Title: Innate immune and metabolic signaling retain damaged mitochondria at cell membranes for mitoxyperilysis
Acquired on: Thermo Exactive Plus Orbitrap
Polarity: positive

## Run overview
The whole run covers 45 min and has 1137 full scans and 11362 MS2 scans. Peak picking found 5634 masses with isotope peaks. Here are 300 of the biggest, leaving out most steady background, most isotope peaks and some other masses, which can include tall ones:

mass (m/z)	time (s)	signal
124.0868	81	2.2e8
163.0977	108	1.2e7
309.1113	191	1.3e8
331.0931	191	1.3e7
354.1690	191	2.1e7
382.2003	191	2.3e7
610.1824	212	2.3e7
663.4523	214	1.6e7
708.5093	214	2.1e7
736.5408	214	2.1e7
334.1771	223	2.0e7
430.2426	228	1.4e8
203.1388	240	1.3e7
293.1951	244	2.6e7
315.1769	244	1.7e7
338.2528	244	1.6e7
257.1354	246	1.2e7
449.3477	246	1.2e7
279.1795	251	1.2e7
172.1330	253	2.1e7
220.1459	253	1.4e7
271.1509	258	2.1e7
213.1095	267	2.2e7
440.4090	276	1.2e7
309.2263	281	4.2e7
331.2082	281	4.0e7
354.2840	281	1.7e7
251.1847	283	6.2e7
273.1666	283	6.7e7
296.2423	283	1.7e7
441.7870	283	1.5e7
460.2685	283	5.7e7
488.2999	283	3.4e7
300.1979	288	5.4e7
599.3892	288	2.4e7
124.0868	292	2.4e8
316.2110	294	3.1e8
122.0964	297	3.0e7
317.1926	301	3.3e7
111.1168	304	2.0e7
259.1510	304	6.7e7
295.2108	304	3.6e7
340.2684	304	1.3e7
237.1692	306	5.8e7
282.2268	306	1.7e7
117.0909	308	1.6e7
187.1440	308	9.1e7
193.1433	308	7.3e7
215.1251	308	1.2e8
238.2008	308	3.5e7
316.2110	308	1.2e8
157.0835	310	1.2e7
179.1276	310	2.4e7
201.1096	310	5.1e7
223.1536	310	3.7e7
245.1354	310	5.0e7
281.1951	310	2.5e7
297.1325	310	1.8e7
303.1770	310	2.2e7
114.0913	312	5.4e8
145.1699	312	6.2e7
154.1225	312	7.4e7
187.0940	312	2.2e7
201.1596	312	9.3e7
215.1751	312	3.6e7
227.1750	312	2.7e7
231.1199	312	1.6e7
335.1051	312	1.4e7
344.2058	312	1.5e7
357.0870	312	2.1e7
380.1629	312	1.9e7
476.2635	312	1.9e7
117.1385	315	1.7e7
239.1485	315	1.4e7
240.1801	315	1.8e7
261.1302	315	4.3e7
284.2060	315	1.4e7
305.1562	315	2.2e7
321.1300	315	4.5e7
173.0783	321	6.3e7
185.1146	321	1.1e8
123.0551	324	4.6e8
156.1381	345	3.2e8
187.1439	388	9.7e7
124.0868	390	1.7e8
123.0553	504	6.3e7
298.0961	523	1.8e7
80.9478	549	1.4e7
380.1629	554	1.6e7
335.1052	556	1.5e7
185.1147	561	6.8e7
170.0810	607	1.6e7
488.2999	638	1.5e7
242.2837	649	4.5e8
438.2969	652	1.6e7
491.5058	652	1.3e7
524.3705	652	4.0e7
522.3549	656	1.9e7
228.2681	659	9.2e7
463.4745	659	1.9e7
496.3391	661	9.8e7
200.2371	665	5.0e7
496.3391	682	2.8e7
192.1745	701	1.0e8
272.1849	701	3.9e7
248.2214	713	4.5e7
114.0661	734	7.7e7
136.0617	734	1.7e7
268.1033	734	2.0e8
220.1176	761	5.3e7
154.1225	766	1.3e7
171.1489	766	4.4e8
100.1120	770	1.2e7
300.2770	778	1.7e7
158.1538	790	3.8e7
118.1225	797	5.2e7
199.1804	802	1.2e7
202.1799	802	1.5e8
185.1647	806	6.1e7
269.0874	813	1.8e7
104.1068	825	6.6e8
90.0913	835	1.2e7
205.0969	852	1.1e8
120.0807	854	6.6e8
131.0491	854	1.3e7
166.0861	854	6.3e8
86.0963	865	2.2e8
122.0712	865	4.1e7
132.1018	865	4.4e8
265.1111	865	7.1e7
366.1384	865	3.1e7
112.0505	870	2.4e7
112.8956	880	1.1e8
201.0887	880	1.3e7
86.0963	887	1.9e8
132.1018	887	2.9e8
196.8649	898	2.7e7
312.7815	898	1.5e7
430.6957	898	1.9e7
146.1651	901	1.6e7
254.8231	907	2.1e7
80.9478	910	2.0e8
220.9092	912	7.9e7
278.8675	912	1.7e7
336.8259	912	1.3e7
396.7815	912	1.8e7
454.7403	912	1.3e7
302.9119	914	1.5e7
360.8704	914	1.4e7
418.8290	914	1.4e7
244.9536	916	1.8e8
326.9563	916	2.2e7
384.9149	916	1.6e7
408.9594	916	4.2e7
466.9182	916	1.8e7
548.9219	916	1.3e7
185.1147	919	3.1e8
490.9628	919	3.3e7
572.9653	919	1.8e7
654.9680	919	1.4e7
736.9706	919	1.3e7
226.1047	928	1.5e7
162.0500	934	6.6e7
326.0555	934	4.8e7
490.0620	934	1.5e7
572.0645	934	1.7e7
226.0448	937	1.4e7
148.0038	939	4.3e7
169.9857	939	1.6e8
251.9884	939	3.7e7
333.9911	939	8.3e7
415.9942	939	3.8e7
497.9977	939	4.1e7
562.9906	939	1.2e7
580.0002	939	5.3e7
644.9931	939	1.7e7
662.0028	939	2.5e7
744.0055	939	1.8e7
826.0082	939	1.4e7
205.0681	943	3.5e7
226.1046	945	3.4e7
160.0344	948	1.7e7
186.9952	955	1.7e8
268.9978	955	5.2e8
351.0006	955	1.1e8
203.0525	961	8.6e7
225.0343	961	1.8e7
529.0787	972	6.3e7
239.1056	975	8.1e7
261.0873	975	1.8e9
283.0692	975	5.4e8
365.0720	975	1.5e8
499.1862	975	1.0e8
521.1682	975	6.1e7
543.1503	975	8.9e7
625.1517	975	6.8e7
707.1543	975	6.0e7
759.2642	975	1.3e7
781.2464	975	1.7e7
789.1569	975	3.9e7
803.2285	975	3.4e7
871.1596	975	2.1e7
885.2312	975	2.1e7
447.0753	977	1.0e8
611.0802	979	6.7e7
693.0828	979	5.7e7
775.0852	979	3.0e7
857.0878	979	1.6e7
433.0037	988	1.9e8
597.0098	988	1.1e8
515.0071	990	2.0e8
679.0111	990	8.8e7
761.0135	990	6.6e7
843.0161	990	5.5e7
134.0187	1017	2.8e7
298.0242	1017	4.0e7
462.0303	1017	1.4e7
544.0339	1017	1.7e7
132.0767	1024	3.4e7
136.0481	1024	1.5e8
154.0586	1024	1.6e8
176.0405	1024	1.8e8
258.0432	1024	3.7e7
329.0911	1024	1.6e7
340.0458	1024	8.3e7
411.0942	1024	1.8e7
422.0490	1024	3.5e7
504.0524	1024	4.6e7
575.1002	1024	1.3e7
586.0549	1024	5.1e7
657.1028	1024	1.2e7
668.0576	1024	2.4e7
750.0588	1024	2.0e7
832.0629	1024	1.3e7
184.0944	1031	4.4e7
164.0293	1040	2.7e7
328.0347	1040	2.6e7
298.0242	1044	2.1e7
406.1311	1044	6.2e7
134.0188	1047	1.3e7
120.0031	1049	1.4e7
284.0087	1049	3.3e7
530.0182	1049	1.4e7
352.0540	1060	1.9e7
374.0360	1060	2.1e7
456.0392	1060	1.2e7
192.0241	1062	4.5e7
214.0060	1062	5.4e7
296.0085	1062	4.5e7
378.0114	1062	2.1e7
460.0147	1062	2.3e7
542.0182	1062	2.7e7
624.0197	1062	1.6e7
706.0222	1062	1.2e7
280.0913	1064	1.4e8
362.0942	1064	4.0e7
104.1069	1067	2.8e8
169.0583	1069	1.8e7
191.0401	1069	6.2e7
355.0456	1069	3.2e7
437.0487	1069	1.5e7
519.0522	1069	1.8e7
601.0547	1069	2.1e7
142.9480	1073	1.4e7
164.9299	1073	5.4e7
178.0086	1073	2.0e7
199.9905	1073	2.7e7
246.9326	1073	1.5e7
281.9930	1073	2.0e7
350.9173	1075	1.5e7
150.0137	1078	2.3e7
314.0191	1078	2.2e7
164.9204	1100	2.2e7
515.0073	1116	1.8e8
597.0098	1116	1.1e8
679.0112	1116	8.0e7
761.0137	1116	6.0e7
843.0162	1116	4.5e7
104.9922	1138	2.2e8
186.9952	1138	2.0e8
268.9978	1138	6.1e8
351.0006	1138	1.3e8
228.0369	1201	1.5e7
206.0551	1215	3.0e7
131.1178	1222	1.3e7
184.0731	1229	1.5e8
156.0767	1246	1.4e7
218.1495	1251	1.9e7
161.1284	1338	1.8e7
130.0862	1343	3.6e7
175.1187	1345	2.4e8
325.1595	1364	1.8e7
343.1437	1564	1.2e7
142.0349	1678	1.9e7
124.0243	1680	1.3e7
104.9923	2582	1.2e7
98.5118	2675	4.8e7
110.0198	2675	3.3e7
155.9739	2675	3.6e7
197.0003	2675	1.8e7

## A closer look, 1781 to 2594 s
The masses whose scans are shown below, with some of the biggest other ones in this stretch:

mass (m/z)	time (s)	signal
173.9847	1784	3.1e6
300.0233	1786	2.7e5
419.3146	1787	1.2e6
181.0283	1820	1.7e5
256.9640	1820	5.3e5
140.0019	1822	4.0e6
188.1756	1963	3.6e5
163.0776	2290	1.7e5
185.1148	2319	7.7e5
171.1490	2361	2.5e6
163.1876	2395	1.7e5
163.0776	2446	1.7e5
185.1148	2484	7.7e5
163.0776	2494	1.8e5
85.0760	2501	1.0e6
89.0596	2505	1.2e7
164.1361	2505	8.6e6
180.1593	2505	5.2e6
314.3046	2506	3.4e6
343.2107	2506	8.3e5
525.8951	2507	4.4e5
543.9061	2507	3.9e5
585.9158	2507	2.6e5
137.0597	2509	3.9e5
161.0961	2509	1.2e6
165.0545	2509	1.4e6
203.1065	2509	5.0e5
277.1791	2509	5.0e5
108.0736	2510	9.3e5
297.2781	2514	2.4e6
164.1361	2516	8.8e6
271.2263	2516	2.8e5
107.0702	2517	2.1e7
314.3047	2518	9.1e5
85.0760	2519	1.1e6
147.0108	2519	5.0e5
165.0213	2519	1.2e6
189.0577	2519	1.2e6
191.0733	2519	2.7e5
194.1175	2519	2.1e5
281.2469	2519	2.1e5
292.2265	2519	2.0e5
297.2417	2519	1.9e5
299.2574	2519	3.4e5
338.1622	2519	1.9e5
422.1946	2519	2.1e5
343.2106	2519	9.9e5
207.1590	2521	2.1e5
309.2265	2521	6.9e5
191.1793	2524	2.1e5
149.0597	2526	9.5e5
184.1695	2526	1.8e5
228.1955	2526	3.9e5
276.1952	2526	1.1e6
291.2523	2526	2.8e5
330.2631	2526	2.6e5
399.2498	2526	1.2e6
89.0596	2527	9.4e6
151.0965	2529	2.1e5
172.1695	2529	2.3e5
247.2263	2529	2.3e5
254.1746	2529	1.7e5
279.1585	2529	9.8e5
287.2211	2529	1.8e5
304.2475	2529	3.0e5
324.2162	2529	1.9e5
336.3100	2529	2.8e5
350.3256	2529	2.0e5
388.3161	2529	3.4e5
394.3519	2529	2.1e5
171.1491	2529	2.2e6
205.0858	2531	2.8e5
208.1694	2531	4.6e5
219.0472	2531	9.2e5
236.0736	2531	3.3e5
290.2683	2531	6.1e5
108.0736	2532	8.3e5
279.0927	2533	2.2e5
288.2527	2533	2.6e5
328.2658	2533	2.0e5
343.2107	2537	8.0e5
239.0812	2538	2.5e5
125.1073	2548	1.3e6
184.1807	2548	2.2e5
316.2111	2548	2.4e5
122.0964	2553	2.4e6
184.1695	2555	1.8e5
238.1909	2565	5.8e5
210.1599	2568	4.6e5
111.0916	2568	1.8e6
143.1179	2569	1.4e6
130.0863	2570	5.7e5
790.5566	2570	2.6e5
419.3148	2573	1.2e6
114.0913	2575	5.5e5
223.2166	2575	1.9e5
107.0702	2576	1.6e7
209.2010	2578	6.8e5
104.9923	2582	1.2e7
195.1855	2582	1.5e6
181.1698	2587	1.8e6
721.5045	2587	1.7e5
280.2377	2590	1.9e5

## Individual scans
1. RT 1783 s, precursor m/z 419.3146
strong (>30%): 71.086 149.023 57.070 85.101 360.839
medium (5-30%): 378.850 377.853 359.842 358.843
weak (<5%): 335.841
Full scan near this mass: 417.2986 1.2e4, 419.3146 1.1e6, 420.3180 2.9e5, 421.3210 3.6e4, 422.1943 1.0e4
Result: Ion C26H43O4+, likely [M+H]+ of C26H42O4; structure open. The call may need more than this one scan. Confidence 0.71.
Annotated peaks: 149.023 C8H5O3+; 85.101 C6H13+; 71.086 C5H11+; 57.070 C4H9+

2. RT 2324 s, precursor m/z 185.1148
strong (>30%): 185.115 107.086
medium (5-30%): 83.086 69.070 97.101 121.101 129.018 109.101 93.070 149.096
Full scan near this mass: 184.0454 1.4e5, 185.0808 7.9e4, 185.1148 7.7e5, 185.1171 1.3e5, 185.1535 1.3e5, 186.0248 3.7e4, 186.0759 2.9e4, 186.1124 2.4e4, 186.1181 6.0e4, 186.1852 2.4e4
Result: No confident match or formula.

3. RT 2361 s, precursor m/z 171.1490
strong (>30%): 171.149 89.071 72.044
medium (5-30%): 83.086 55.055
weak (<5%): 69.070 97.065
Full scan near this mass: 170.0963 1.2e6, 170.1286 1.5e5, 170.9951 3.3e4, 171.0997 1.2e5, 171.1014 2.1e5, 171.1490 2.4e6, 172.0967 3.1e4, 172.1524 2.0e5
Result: Ion C9H19N2O+, likely [M+H]+ of C9H18N2O; structure open. Confidence 0.89.
Annotated peaks: 171.149 precursor; 89.071 C3H9N2O+ loss of C6H10; 83.086 C6H11+ loss of C3H8N2O; 72.044 C3H6NO+ loss of C6H13N; 55.055 C4H7+ loss of C5H12N2O
Structure candidates for C9H18N2O [M+H]+, most likely first: 3-Cyclohexyl-1,1-dimethylurea, CN(C)C(=O)NC1CCCCC1 0.28; not listed 0.72

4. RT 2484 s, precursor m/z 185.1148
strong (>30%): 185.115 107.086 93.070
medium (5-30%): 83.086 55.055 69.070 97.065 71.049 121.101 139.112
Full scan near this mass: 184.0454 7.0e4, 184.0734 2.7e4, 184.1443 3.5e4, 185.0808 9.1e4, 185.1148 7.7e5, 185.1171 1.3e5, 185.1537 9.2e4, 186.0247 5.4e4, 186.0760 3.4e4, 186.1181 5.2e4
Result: Unassigned.

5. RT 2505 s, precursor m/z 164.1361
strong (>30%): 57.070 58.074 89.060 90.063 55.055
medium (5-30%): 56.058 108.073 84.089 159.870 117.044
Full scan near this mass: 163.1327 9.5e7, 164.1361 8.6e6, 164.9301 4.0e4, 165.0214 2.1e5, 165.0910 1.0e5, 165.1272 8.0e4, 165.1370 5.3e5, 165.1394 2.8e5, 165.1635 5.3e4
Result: Neutral losses: C4H8 to 108.073.

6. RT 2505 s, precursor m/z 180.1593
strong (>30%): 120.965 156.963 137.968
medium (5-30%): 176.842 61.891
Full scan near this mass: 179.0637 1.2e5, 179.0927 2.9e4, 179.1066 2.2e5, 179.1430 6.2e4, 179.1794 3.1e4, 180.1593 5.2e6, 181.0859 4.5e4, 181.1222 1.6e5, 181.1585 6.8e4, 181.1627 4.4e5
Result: Reads as inorganic or metal-containing ion. A better scan would help confirm this. Confidence 0.78.

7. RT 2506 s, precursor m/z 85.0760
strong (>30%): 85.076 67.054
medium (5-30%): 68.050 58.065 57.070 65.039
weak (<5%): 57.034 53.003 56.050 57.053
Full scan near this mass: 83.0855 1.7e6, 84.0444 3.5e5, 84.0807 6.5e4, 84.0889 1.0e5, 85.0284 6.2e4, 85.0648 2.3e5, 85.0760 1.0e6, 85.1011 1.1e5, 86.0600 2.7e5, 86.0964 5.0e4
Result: Ion C4H9N2+, likely [M+H]+ of C4H8N2; structure open.

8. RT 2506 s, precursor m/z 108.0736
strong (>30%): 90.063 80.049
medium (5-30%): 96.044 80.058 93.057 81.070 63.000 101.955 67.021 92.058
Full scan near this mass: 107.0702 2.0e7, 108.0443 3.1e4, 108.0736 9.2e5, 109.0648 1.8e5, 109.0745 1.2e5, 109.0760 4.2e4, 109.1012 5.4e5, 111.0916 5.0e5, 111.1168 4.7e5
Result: Ion formula probably C4H11O3+. What was isolated is the M+1 isotope of that ion.

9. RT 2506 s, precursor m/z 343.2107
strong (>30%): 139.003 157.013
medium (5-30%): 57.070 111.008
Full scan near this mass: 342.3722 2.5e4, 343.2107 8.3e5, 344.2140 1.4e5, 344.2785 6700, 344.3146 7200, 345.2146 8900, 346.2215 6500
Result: Tentatively tributyl (Z)-prop-1-ene-1,2,3-tricarboxylate, CCCCOC(=O)C=C(CC(=O)OCCCC)C(=O)OCCCC or a related isomer (C18H30O6, [M+H]+). Confidence 0.53. Likely class: Carboxylic acids and derivatives.
Annotated peaks: 157.013 C6H5O5+ loss of C12H26O; 111.008 C5H3O3+; 57.070 C4H9+

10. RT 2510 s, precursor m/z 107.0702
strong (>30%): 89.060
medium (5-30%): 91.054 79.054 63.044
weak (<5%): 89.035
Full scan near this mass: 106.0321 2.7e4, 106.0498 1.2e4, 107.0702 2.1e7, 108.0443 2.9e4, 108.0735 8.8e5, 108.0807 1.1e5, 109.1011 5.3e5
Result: Likely Diethylene glycol, OCCOCCO (C4H10O3, [M+H]+). Confidence 0.71. Likely class: Organooxygen compounds.
Annotated peaks: 89.060 C4H9O2+ loss of H2O; 63.044 C2H7O2+ loss of C2H4O
Structure candidates for C4H10O3 [M+H]+, most likely first: Diethylene glycol, OCCOCCO 0.71; not listed 0.29

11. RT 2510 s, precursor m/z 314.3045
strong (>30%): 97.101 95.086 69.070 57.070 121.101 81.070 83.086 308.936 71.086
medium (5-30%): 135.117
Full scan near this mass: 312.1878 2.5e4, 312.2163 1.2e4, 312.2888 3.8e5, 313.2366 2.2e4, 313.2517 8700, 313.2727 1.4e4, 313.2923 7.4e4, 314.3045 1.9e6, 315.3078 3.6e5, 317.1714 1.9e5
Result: Ion C19H40NO2+, likely [M+NH4]+ of C19H36O2; structure open. Confidence 0.70. Likely class: Fatty Acyls.
Annotated peaks: 135.117 C10H15+; 121.101 C9H13+; 97.101 C7H13+; 95.086 C7H11+; 83.086 C6H11+; 81.070 C6H9+; 71.086 C5H11+; 69.070 C5H9+; 57.070 C4H9+

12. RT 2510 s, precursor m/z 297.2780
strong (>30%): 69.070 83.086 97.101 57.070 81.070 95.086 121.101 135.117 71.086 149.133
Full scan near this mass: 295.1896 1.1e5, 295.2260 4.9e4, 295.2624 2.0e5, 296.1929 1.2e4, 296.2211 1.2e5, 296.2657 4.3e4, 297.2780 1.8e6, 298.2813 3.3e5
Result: A weak lead: FA 18:1 methyl ester, C19H36O2, [M+H]+. Confidence 0.65.
Annotated peaks: 149.133 C11H17+; 135.117 C10H15+; 121.101 C9H13+; 97.101 C7H13+; 95.086 C7H11+; 83.086 C6H11+; 81.070 C6H9+; 71.086 C5H11+; 69.070 C5H9+; 57.070 C4H9+

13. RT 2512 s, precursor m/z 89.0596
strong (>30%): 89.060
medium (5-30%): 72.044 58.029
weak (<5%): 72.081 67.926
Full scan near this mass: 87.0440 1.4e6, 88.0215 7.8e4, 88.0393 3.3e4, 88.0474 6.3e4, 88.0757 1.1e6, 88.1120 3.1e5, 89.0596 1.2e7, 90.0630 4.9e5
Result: Ion formula probably C4H9O2+. Another ion of the same compound would help confirm this.

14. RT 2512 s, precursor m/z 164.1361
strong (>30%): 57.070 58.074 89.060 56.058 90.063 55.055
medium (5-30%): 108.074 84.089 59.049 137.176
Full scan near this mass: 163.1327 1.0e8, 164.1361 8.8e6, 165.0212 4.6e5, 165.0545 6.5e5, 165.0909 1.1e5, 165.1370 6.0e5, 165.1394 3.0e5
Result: Neutral losses: C4H8 to 108.074.

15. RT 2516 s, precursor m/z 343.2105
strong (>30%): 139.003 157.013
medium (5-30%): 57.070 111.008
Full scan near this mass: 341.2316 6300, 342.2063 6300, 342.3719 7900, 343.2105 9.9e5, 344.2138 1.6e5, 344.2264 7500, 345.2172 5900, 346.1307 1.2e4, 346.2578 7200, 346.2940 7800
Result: Tentatively tributyl (Z)-prop-1-ene-1,2,3-tricarboxylate, CCCCOC(=O)C=C(CC(=O)OCCCC)C(=O)OCCCC or a related isomer (C18H30O6, [M+H]+). Confidence 0.53. Likely class: Carboxylic acids and derivatives.
Annotated peaks: 157.013 C6H5O5+ loss of C12H26O; 111.008 C5H3O3+; 57.070 C4H9+

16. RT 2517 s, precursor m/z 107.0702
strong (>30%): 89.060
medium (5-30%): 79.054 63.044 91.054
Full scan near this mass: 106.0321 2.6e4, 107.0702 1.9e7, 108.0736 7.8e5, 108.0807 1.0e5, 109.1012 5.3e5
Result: Likely Diethylene glycol, OCCOCCO (C4H10O3, [M+H]+). Confidence 0.71. Likely class: Organooxygen compounds.
Annotated peaks: 89.060 C4H9O2+ loss of H2O; 63.044 C2H7O2+ loss of C2H4O
Structure candidates for C4H10O3 [M+H]+, most likely first: Diethylene glycol, OCCOCCO 0.71; not listed 0.29

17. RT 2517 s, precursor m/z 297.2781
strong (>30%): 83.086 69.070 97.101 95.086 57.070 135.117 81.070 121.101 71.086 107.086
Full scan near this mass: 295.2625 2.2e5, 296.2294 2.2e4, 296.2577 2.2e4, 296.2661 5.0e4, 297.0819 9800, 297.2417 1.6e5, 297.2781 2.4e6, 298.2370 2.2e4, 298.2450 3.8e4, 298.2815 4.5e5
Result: A weak lead: FA 18:1 methyl ester, C19H36O2, [M+H]+. Confidence 0.65.
Annotated peaks: 135.117 C10H15+; 121.101 C9H13+; 107.086 C8H11+; 97.101 C7H13+; 95.086 C7H11+; 83.086 C6H11+; 81.070 C6H9+; 71.086 C5H11+; 69.070 C5H9+; 57.070 C4H9+

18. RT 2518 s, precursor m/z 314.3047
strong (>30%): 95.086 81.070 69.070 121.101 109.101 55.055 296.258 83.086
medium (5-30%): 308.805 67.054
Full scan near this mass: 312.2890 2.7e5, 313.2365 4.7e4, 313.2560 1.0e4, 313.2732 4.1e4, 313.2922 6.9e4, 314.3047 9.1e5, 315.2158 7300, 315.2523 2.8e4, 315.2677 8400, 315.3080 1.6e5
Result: Ion formula probably C19H40NO2+. Confidence 0.88.
Annotated peaks: 121.101 C9H13+; 109.101 C8H13+; 95.086 C7H11+; 83.086 C6H11+; 81.070 C6H9+; 69.070 C5H9+; 67.054 C5H7+; 55.055 C4H7+

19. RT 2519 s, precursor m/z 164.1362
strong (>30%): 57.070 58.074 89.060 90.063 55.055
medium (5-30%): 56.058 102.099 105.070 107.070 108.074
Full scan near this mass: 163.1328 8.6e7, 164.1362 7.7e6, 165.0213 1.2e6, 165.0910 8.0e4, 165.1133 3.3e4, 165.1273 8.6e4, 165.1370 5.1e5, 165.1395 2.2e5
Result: Neutral losses: C4H8 to 108.074.

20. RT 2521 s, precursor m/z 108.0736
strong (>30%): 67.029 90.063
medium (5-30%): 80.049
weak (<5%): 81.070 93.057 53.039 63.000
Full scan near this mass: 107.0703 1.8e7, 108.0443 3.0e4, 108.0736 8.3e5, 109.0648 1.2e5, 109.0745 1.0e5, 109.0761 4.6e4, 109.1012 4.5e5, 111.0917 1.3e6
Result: Ion formula probably C4H11O3+. What was isolated is the M+1 isotope of that ion.

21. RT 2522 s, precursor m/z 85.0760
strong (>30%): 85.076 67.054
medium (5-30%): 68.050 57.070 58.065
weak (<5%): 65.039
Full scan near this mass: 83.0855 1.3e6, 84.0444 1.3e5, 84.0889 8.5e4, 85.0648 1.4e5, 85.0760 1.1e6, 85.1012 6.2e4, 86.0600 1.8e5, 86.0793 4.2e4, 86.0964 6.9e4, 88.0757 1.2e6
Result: Ion C4H9N2+, likely [M+H]+ of C4H8N2; structure open.

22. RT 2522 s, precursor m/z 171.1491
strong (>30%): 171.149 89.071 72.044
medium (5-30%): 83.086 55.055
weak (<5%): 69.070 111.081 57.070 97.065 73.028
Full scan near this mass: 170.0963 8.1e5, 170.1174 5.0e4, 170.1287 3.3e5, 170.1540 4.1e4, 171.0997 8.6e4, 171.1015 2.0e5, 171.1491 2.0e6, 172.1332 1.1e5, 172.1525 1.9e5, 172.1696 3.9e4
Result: Ion C9H19N2O+, likely [M+H]+ of C9H18N2O; structure open. Confidence 0.89.
Annotated peaks: 171.149 precursor; 111.081 C7H11O+ loss of C2H8N2; 89.071 C3H9N2O+ loss of C6H10; 83.086 C6H11+ loss of C3H8N2O; 72.044 C3H6NO+ loss of C6H13N; 69.070 C5H9+ loss of C4H10N2O; 57.070 C4H9+ loss of C5H10N2O; 55.055 C4H7+ loss of C5H12N2O
Structure candidates for C9H18N2O [M+H]+, most likely first: 3-Cyclohexyl-1,1-dimethylurea, CN(C)C(=O)NC1CCCCC1 0.28; not listed 0.72

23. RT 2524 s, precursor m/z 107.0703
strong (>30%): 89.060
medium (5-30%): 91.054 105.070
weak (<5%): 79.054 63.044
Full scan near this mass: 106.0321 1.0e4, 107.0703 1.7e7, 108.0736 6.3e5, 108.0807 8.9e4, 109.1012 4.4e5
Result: Likely Diethylene glycol, OCCOCCO (C4H10O3, [M+H]+). Confidence 0.71. Likely class: Organooxygen compounds.
Annotated peaks: 89.060 C4H9O2+ loss of H2O
Structure candidates for C4H10O3 [M+H]+, most likely first: Diethylene glycol, OCCOCCO 0.71; not listed 0.29

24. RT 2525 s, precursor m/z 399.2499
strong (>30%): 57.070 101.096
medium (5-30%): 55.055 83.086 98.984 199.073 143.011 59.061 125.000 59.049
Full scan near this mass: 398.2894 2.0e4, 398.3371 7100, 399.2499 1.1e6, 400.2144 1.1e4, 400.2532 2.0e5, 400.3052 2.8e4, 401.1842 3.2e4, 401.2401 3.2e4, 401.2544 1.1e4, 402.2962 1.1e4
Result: Putatively Tri(butoxyethyl)phosphate (C18H39O7P, [M+H]+): CCCCOCCOP(=O)(OCCOCCCC)OCCOCCCC. Class: Organic acids and derivatives / Organic phosphoric acids and derivatives.
Annotated peaks: 199.073 C6H16O5P+; 143.011 C2H8O5P+; 125.000 C2H6O4P+; 101.096 C6H13O+; 98.984 H4O4P+; 83.086 C6H11+; 59.049 C3H7O+; 57.070 C4H9+; 55.055 C4H7+

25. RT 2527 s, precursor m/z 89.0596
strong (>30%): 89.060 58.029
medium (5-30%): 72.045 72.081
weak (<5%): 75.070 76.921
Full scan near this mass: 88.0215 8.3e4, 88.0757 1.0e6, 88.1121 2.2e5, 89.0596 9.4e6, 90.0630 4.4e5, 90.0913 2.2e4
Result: Ion formula probably C4H9O2+. Another ion of the same compound would help confirm this.

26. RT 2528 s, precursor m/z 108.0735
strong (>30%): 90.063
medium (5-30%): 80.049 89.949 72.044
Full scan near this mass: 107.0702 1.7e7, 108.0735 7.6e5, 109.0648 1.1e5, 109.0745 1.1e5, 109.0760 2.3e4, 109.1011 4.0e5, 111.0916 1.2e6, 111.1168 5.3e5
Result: Ion formula C4H11O3+; adduct and structure open. What was isolated is the M+1 isotope of that ion.

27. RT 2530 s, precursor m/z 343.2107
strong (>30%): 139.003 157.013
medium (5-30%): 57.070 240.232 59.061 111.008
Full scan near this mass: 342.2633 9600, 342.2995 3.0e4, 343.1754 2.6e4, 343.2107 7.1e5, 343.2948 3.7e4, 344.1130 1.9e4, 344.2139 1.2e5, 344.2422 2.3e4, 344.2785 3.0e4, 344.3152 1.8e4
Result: Tentatively tributyl (Z)-prop-1-ene-1,2,3-tricarboxylate, CCCCOC(=O)C=C(CC(=O)OCCCC)C(=O)OCCCC or a related isomer (C18H30O6, [M+H]+). Confidence 0.53. Likely class: Carboxylic acids and derivatives.
Annotated peaks: 157.013 C6H5O5+ loss of C12H26O; 111.008 C5H3O3+; 57.070 C4H9+

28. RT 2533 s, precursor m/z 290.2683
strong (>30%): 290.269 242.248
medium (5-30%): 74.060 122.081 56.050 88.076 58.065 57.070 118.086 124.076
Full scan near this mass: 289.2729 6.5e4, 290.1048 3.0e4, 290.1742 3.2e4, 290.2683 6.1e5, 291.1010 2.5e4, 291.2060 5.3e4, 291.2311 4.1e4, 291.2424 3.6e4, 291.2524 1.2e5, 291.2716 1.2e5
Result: Ion C16H36NO3+, likely [M+H]+ of C16H35NO3; structure open. Confidence 0.89. Likely class: Organonitrogen compounds.
Annotated peaks: 290.269 precursor; 242.248 C15H32NO+ loss of CH4O2; 122.081 C4H12NO3+ loss of C12H24; 118.086 C5H12NO2+ loss of C11H24O; 88.076 C4H10NO+; 74.060 C3H8NO+; 58.065 C3H8N+; 57.070 C4H9+; 56.050 C3H6N+
Structure candidates for C16H35NO3 [M+H]+, most likely first: N,N-bis(2-hydroxyethyl)dodecan-1-amine oxide, CCCCCCCCCCCC[N+]([O-])(CCO)CCO 0.49; not listed 0.51

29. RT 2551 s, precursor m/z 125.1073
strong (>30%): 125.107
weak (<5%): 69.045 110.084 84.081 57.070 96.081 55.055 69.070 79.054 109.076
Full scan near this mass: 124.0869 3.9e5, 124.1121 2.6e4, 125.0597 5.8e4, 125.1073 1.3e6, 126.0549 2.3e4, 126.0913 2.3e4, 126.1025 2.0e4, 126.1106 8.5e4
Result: Ion formula C7H13N2+; adduct and structure open. Confidence 0.96.
Annotated peaks: 125.107 precursor; 109.076 C6H9N2+ loss of CH4; 96.081 C6H10N+ loss of CH3N; 84.081 C5H10N+ loss of C2H3N; 79.054 C6H7+ loss of CH6N2; 69.070 C5H9+ loss of C2H4N2; 69.045 C3H5N2+ loss of C4H8; 57.070 C4H9+ loss of C3H4N2; 55.055 C4H7+ loss of C3H6N2

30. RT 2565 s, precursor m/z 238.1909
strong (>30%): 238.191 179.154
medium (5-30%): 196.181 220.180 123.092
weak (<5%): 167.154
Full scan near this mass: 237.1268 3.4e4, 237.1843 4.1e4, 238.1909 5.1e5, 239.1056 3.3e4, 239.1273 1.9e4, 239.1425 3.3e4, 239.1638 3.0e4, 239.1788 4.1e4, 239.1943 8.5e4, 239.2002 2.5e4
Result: Ion C13H24N3O+, likely [M+H]+ of C13H23N3O; structure open. Confidence 0.99.
Annotated peaks: 238.191 precursor; 220.180 C13H22N3+ loss of H2O; 196.181 C11H22N3+ loss of C2H2O; 179.154 C11H19N2+ loss of C2H5NO; 123.092 C7H11N2+ loss of C6H13NO

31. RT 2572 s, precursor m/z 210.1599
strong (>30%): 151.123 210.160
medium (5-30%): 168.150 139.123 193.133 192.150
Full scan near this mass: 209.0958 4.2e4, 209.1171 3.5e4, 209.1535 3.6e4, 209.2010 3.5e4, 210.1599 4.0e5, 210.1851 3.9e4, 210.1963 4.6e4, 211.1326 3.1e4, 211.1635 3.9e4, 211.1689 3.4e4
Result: Ion C11H20N3O+, likely [M+H]+ of C11H19N3O; structure open. Confidence 0.87.
Annotated peaks: 210.160 precursor; 193.133 C11H17N2O+ loss of NH3; 192.150 C11H18N3+ loss of H2O; 168.150 C9H18N3+ loss of C2H2O; 151.123 C9H15N2+ loss of C2H5NO; 139.123 C8H15N2+ loss of C3H5NO

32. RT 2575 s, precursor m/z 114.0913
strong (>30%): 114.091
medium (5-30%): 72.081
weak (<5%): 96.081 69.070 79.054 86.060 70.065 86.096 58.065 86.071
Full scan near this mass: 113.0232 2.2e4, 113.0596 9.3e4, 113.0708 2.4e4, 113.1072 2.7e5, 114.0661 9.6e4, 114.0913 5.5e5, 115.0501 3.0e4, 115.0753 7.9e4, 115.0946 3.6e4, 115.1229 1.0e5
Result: Ion formula C6H12NO+; adduct and structure open. Confidence 1.00.
Annotated peaks: 114.091 precursor; 96.081 C6H10N+ loss of H2O; 86.096 C5H12N+ loss of CO; 86.060 C4H8NO+ loss of C2H4; 79.054 C6H7+ loss of H2O + NH3; 72.081 C4H10N+ loss of C2H2O; 70.065 C4H8N+ loss of C2H4O; 69.070 C5H9+ loss of CH3NO; 58.065 C3H8N+ loss of C3H4O

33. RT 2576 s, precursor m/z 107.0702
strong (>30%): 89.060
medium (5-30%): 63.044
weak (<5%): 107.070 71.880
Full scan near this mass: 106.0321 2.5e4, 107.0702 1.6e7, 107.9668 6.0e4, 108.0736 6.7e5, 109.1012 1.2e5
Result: Ion formula C4H11O3+; adduct and structure open. Confidence 1.00.
Annotated peaks: 107.070 precursor; 89.060 C4H9O2+ loss of H2O; 63.044 C2H7O2+ loss of C2H4O
Structure candidates for C4H10O3 [M+H]+, most likely first: Diethylene glycol, OCCOCCO 0.06; 1,2,4-Butanetriol, OCCC(O)CO 0.06; not listed 0.88

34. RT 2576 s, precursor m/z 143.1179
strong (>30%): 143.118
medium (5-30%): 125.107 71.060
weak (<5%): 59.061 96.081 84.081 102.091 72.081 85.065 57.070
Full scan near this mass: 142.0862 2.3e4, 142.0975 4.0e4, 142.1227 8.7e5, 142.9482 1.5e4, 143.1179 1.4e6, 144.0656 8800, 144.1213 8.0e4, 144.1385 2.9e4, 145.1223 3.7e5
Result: Ion formula C7H15N2O+; adduct and structure open. Confidence 0.92.
Annotated peaks: 143.118 precursor; 125.107 C7H13N2+ loss of H2O; 102.091 C5H12NO+ loss of C2H3N; 96.081 C6H10N+ loss of CH5NO; 85.065 C5H9O+ loss of C2H6N2; 84.081 C5H10N+ loss of C2H5NO; 72.081 C4H10N+ loss of C3H5NO; 71.060 C3H7N2+ loss of C4H8O; 59.061 C2H7N2+ loss of C5H8O; 57.070 C4H9+ loss of C3H6N2O

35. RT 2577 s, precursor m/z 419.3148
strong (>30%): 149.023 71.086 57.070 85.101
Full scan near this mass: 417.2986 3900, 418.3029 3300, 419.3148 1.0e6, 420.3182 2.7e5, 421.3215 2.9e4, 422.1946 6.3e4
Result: Precursor ion composition C26H43O4+; no structure assigned.
Annotated peaks: 149.023 C8H5O3+; 85.101 C6H13+; 71.086 C5H11+; 57.070 C4H9+

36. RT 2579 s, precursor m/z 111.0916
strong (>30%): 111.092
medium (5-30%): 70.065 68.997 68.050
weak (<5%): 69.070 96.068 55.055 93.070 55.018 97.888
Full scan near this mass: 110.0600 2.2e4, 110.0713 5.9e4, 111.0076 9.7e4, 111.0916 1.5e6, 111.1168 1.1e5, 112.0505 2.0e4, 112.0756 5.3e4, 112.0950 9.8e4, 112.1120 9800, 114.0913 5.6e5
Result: Ion formula C6H11N2+; adduct and structure open. Confidence 0.97.
Annotated peaks: 111.092 precursor; 70.065 C4H8N+ loss of C2H3N; 69.070 C5H9+ loss of CH2N2; 68.050 C4H6N+ loss of C2H5N; 55.055 C4H7+ loss of C2H4N2

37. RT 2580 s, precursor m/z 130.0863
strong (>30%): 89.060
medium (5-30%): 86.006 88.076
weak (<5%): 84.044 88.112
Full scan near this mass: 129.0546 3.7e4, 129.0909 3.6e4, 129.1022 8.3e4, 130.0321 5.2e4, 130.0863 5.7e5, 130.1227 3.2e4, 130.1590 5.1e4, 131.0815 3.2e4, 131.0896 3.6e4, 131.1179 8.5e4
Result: Ion formula C6H12NO2+; adduct and structure open. Confidence 0.98.
Annotated peaks: 89.060 C4H9O2+ loss of C2H3N; 88.076 C4H10NO+ loss of C2H2O; 84.044 C4H6NO+ loss of C2H6O

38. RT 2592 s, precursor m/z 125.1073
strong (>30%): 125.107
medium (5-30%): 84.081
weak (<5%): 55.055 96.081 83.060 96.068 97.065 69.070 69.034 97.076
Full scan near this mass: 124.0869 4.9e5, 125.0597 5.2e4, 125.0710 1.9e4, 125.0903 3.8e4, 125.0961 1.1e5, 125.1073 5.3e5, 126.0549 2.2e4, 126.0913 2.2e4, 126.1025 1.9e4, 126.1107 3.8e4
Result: Ion formula C7H13N2+; adduct and structure open. Confidence 0.98.
Annotated peaks: 125.107 precursor; 97.076 C5H9N2+ loss of C2H4; 96.081 C6H10N+ loss of CH3N; 84.081 C5H10N+ loss of C2H3N; 83.060 C4H7N2+ loss of C3H6; 69.070 C5H9+ loss of C2H4N2; 55.055 C4H7+ loss of C3H6N2

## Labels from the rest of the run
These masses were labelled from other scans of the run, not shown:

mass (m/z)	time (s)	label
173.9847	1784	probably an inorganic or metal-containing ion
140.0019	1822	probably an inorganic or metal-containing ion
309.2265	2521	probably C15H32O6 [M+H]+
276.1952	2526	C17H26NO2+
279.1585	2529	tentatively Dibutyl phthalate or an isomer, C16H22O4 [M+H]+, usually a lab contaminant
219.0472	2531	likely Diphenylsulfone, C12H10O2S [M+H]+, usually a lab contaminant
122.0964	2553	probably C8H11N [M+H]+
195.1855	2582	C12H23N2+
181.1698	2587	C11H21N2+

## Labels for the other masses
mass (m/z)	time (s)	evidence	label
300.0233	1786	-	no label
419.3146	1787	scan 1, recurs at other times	probably C26H42O4 [M+H]+ (perhaps background, or a peak's tail)
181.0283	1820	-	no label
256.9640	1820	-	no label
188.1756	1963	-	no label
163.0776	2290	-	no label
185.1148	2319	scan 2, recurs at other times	no label (perhaps background, or a peak's tail)
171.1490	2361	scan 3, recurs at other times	probably C9H18N2O [M+H]+ (perhaps background, or a peak's tail)
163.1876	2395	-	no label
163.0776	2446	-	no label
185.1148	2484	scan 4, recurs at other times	no label (perhaps background, or a peak's tail)
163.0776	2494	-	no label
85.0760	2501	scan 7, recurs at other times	probably C4H8N2 [M+H]+ (perhaps background, or a peak's tail)
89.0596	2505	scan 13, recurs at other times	tentatively C4H9O2+ (perhaps background, or a peak's tail)
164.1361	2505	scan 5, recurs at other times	no label (perhaps background, or a peak's tail)
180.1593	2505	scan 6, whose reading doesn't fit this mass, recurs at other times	no label (perhaps background, or a peak's tail)
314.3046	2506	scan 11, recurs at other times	probably C19H36O2 [M+NH4]+ (perhaps background, or a peak's tail)
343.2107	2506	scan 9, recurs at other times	tentatively tributyl (Z)-prop-1-ene-1,2,3-tricarboxylate or an isomer, C18H30O6 [M+H]+, usually a lab contaminant (perhaps background, or a peak's tail)
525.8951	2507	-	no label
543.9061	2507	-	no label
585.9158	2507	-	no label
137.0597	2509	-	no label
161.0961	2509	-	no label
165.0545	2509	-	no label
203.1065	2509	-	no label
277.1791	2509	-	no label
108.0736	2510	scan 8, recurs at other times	perhaps an isotope peak of C4H11O3+ (perhaps background, or a peak's tail)
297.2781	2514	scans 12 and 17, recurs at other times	tentatively FA 18:1 methyl ester, C19H36O2 [M+H]+ (perhaps background, or a peak's tail)
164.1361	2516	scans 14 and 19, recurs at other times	no label (perhaps background, or a peak's tail)
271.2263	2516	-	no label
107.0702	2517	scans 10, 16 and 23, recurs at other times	likely Diethylene glycol, C4H10O3 [M+H]+, usually a lab contaminant (perhaps background, or a peak's tail)
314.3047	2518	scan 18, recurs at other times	tentatively C19H40NO2+ (perhaps background, or a peak's tail)
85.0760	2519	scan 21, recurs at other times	probably C4H8N2 [M+H]+ (perhaps background, or a peak's tail)
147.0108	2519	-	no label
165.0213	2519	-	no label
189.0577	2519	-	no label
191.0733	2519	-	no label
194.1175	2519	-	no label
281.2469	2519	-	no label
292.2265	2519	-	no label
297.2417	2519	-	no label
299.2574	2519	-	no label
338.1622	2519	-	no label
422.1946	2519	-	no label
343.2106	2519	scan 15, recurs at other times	tentatively tributyl (Z)-prop-1-ene-1,2,3-tricarboxylate or an isomer, C18H30O6 [M+H]+, usually a lab contaminant (perhaps background, or a peak's tail)
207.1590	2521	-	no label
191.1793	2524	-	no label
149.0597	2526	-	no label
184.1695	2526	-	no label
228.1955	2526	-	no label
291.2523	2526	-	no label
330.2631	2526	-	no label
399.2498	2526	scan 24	putatively Tri(butoxyethyl)phosphate, C18H39O7P [M+H]+, usually a lab contaminant
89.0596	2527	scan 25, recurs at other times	tentatively C4H9O2+ (perhaps background, or a peak's tail)
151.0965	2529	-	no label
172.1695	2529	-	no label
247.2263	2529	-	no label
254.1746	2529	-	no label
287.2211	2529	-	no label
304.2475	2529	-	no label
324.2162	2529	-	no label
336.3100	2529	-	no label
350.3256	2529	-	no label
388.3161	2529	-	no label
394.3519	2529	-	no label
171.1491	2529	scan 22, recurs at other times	probably C9H18N2O [M+H]+ (perhaps background, or a peak's tail)
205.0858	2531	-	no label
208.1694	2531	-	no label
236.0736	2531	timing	probably [M+NH4]+ of the molecule that gives 219.0472 (likely Diphenylsulfone), usually a lab contaminant
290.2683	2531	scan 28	probably C16H35NO3 [M+H]+
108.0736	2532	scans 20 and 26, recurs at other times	perhaps an isotope peak of C4H11O3+ (perhaps background, or a peak's tail)
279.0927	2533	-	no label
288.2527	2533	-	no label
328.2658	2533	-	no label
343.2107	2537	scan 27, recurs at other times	tentatively tributyl (Z)-prop-1-ene-1,2,3-tricarboxylate or an isomer, C18H30O6 [M+H]+, usually a lab contaminant (perhaps background, or a peak's tail)
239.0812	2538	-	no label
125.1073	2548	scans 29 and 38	C7H13N2+
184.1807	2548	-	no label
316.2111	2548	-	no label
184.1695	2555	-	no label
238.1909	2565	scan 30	probably C13H23N3O [M+H]+
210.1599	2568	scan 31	probably C11H19N3O [M+H]+
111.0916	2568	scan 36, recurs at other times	C6H11N2+ (perhaps background, or a peak's tail)
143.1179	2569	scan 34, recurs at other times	C7H15N2O+ (perhaps background, or a peak's tail)
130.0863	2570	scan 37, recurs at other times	C6H12NO2+ (perhaps background, or a peak's tail)
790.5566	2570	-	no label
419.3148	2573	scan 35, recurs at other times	C26H43O4+ (perhaps background, or a peak's tail)
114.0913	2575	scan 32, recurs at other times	C6H12NO+ (perhaps background, or a peak's tail)
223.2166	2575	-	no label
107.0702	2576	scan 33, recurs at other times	C4H11O3+ (perhaps background, or a peak's tail)
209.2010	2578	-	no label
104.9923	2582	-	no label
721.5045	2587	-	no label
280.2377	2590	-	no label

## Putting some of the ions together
- At 2531 s, 2 masses probably come from one molecule, likely Diphenylsulfone (C12H10O2S), usually a lab contaminant: 219.0472 [M+H]+ and 236.0736 [M+NH4]+.